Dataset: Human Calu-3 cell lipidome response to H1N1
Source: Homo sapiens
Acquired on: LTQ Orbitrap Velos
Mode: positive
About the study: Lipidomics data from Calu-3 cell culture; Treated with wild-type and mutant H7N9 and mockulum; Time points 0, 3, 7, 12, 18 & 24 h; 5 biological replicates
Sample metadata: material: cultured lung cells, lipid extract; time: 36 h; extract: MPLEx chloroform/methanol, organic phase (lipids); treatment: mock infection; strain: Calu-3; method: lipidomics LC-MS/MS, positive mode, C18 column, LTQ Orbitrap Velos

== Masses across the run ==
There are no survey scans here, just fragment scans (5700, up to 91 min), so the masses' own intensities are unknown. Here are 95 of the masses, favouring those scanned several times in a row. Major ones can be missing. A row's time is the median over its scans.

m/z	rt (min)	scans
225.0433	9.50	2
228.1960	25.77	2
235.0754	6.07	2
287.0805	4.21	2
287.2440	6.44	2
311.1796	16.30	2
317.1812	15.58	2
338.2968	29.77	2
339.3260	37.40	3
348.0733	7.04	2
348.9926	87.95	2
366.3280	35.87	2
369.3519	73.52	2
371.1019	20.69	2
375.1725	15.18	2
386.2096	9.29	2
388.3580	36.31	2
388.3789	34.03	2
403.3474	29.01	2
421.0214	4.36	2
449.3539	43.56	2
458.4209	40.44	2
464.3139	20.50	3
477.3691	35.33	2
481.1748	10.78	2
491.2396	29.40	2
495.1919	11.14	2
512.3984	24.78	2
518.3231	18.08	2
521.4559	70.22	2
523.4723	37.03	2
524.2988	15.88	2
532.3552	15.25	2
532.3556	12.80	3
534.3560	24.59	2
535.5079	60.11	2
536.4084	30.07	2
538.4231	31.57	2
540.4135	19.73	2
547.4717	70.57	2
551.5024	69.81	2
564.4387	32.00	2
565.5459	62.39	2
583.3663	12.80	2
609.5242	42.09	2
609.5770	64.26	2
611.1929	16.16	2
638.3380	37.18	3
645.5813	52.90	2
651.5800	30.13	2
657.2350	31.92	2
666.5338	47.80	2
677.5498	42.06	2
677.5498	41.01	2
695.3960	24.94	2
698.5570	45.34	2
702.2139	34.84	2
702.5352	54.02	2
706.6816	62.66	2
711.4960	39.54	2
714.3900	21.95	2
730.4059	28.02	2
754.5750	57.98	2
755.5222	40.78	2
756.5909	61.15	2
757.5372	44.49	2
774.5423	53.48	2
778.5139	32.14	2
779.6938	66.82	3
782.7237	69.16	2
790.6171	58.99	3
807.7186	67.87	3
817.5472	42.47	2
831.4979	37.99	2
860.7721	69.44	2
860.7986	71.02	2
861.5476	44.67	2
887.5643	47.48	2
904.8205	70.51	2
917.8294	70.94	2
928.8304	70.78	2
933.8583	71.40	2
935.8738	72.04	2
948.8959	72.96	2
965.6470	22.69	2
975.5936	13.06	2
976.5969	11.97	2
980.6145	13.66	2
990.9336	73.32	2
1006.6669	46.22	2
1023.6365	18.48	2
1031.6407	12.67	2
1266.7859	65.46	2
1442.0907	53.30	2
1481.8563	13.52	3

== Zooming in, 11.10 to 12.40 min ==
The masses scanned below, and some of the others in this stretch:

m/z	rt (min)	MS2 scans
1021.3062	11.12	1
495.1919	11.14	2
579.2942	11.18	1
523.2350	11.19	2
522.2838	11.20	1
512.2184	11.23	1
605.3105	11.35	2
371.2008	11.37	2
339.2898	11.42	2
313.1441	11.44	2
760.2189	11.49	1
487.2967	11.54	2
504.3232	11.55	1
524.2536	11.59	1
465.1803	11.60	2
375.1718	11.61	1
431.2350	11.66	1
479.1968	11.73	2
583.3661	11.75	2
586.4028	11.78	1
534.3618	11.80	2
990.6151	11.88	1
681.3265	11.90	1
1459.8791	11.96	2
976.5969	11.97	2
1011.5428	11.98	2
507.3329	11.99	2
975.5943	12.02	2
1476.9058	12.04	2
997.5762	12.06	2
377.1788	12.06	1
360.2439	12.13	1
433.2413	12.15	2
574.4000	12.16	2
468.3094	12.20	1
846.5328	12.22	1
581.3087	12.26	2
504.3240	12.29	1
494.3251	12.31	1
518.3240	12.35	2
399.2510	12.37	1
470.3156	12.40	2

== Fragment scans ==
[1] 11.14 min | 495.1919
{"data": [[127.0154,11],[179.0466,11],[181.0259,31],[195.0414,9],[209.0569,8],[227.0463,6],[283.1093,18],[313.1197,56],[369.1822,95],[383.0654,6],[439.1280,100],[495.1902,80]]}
Precursor loses C4H8 to 439.1280. Ranked ion formulas (unconfirmed): C21H37O9P2+, score 0.57. The first would be C21H36O9P2 as [M+H]+. If C21H37O9P2+: assigned product ions: 439.1280 C17H29O9P2+, 383.0654 C13H21O9P2+, 369.1822 C19H30O5P+, 313.1197 C15H22O5P+, 283.1093 C14H20O4P+, 227.0463 C10H12O4P+, 209.0569 C7H14O5P+, 195.0414 C6H12O5P+, 181.0259 C5H10O5P+, 179.0466 C6H12O4P+, 127.0154 C2H8O4P+. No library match.

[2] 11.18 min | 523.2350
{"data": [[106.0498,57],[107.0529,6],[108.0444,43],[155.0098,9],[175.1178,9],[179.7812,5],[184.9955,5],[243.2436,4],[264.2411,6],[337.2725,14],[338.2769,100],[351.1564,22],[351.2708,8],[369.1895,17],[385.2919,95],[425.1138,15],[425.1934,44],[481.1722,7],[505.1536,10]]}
Fragments with one fitting formula: 108.0444 C6H6NO+, 106.0498 C3H8NO3+. No formula scored well. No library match.

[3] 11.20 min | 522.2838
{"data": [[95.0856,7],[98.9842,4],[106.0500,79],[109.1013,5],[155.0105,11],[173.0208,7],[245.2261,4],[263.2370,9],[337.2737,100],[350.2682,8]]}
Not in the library, but it fragments like LPS 18:0 offset by -4.0313 = -H4. Likely C24H44NO9P, observed as [M+H]+. Most simply four fewer hydrogens (two more double bonds or rings), position undetermined. The scaffold is a hypothesis.
Peaks: 95.0856 C7H11+; 98.9842 H4O4P+; 106.0500 C3H8NO3+; 109.1013 C8H13+; 155.0105 C3H8O5P+; 173.0208 C3H10O6P+; 263.2370 C18H31O+; 337.2737 C21H37O3+; 350.2682 C21H36NO3+

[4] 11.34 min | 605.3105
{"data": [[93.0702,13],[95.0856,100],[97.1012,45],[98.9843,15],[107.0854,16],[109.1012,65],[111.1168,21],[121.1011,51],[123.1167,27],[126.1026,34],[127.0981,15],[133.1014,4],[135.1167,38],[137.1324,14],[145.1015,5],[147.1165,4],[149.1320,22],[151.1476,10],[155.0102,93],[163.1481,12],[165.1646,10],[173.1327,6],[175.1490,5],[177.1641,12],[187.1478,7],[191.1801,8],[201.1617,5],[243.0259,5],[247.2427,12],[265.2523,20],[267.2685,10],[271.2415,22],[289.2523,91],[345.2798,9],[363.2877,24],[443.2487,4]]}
Best ion formula, uncertain: C29H50O11P+.
Peaks: 93.0702 C7H9+; 95.0856 C7H11+; 97.1012 C7H13+; 98.9843 H4O4P+; 107.0854 C8H11+; 109.1012 C8H13+; 111.1168 C8H15+; 121.1011 C9H13+; 123.1167 C9H15+; 133.1014 C10H13+; 135.1167 C10H15+; 137.1324 C10H17+; 145.1015 C11H13+; 147.1165 C11H15+; 149.1320 C11H17+; 151.1476 C11H19+; 155.0102 C3H8O5P+; 163.1481 C12H19+; 165.1646 C12H21+; 173.1327 C13H17+; 175.1490 C13H19+; 177.1641 C13H21+; 187.1478 C14H19+; 191.1801 C14H23+; 243.0259 C6H12O8P+; 247.2427 C18H31+; 265.2523 C18H33O+; 267.2685 C18H35O+; 271.2415 C20H31+; 289.2523 C20H33O+; 345.2798 C23H37O2+; 363.2877 C23H39O3+

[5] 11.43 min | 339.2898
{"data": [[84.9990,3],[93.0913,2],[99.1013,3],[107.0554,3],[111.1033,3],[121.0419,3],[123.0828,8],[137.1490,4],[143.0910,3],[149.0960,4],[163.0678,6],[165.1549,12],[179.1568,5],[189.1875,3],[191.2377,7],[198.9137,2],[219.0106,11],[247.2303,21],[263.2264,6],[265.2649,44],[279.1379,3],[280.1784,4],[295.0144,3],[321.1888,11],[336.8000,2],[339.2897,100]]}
Ion formula C21H39O3+; adduct and structure open. A better scan would help confirm this.

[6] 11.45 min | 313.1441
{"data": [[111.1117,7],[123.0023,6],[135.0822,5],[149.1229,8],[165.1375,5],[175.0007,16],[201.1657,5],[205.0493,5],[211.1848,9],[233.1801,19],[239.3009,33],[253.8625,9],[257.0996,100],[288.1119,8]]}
Ion formula C19H21O4+; adduct and structure open. A better scan would help confirm this.

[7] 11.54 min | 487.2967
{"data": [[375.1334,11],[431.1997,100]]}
Ion formula C29H44O4P+; adduct and structure open. A better scan would help confirm this. Much of the strong signal is not assigned to this ion.

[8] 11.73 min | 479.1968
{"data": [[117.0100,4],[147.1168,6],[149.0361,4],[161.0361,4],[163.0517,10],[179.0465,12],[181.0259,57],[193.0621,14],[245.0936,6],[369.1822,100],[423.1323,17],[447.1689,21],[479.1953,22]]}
Precursor loses CH4O to 447.1689, C4H8 to 423.1323. Fragments with one fitting formula: 147.1168 C11H15+. Ranked ion formulas (unconfirmed): C21H37O8P2+, score 0.09. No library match.

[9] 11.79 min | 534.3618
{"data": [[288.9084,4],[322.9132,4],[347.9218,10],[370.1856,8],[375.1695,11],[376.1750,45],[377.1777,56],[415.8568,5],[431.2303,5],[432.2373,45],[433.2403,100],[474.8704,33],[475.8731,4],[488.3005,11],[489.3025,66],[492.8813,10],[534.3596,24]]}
Precursor loses C2H7N to 489.3025. Ranked ion formulas (unconfirmed): C31H52NO4S+, score 0.17. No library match.

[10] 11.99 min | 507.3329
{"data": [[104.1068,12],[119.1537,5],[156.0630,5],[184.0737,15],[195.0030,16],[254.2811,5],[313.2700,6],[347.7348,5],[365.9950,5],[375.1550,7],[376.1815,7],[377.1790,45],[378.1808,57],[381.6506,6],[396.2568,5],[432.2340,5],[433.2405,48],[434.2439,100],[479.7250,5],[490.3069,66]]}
Precursor loses NH3 to 490.3069. Ranked ion formulas (unconfirmed): C30H43N4O3+, score 0.59. If C30H43N4O3+: assigned product ions: 490.3069 C30H40N3O3+, 434.2439 C26H32N3O3+, 378.1808 C22H24N3O3+, 104.1068 C5H14NO+. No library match.

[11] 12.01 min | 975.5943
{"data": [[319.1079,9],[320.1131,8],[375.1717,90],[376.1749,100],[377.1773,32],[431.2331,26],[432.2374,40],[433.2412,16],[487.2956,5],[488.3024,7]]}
Best ion formula, uncertain: C58H87O8P2+. The selected precursor is its M+2 isotope peak.

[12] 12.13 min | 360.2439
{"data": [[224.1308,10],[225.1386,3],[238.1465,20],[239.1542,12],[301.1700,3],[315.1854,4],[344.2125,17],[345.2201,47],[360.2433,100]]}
Ion formula C24H30N3+; adduct and structure open. Likely class: Triphenyl compounds.
Peaks: 224.1308 C15H16N2+•; 225.1386 C15H17N2+; 238.1465 C16H18N2+•; 239.1542 C16H19N2+; 301.1700 C21H21N2+; 315.1854 C22H23N2+; 344.2125 C23H26N3+; 345.2201 C23H27N3+•; 360.2433 C24H30N3+ precursor

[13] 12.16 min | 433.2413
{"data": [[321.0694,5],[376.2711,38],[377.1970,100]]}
Best ion formula, uncertain: C28H34ClN2+. A better scan would help confirm this. Much of the strong signal is not assigned to this ion.

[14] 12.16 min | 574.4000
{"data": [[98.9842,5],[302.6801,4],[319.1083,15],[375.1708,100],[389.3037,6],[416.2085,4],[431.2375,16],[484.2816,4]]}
Ranked ion formulas (unconfirmed): C32H58NNaO4P+, score 0.11. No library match.

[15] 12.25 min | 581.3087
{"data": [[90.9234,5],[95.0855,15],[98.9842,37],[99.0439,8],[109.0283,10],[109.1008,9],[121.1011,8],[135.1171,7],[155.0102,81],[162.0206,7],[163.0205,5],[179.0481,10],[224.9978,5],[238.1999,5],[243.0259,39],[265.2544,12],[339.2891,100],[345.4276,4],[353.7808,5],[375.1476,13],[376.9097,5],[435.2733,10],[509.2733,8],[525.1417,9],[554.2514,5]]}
Ion C27H50O11P+, likely [M+H-H2O]+ of C27H51O12P; structure open. Likely class: Glycerophospholipids.
Peaks: 95.0855 C7H11+; 98.9842 H4O4P+; 99.0439 C5H7O2+; 109.0283 C6H5O2+; 109.1008 C8H13+; 121.1011 C9H13+; 135.1171 C10H15+; 155.0102 C3H8O5P+; 243.0259 C6H12O8P+; 339.2891 C21H39O3+; 435.2733 C25H39O6+

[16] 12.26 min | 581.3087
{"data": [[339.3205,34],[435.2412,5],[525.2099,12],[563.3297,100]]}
Ion formula C27H50O11P+; adduct and structure open. A better scan would help confirm this.

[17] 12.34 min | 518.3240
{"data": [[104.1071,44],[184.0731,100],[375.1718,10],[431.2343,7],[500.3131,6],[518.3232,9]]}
Lipid: LPC 18:3 (C26H48NO7P, [M+H]+).
Peaks: 104.1071 C5H14NO+; 184.0731 C5H15NO4P+; 500.3131 C26H47NO6P+; 518.3232 C26H49NO7P+ precursor

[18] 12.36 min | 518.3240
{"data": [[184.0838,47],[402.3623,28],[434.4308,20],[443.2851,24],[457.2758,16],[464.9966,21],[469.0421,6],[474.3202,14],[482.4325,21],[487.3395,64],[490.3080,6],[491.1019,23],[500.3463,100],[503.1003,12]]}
Ion formula C26H49NO7P+; adduct and structure open. A better scan would help confirm this. Much of the strong signal is not assigned to this ion.

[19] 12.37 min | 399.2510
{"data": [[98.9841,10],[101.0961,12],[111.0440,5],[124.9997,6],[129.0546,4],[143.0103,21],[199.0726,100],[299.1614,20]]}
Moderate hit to Tri(butoxyethyl)phosphate, CCCCOCCOP(=O)(OCCOCCCC)OCCOCCCC; C18H39O7P as [M+H]+. The formula is firmer than the structure. Compound class: Organic phosphoric acids and derivatives.
Peaks: 124.9997 C2H6O4P+; 143.0103 C2H8O5P+; 199.0726 C6H16O5P+; 299.1614 C12H28O6P+

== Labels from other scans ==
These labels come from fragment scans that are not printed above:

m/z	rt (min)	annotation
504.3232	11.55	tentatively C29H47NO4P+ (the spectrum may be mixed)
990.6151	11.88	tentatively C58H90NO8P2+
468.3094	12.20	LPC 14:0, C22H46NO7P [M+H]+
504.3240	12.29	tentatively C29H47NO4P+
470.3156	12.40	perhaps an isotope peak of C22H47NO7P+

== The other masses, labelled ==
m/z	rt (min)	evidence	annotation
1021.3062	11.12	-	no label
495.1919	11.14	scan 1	no label
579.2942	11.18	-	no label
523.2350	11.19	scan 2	no label
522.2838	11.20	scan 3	probably C24H44NO9P [M+H]+
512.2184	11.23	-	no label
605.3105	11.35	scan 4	tentatively C29H50O11P+
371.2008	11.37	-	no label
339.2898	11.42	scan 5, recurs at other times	probably C21H39O3+ (perhaps background, or a peak's tail)
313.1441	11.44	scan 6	probably C19H21O4+
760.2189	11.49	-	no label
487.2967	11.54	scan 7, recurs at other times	probably C29H44O4P+ (the spectrum may be mixed) (perhaps background, or a peak's tail)
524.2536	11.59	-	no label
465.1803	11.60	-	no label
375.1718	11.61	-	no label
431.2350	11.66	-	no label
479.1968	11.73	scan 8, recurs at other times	no label (perhaps background, or a peak's tail)
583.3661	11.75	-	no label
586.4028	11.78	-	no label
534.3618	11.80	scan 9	no label
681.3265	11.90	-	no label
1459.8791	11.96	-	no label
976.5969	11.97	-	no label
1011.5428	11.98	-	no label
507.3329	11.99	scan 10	no label
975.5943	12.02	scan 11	perhaps an isotope peak of C58H87O8P2+
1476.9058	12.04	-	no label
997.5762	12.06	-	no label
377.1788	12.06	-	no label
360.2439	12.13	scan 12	C24H30N3+
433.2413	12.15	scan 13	tentatively C28H34ClN2+ (the spectrum may be mixed)
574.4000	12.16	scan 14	no label
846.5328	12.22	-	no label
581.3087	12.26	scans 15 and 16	probably C27H51O12P [M+H-H2O]+
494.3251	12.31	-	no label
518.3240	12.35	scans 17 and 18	LPC 18:3, C26H48NO7P [M+H]+
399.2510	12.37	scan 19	tentatively Tri(butoxyethyl)phosphate or an isomer, C18H39O7P [M+H]+, usually a lab contaminant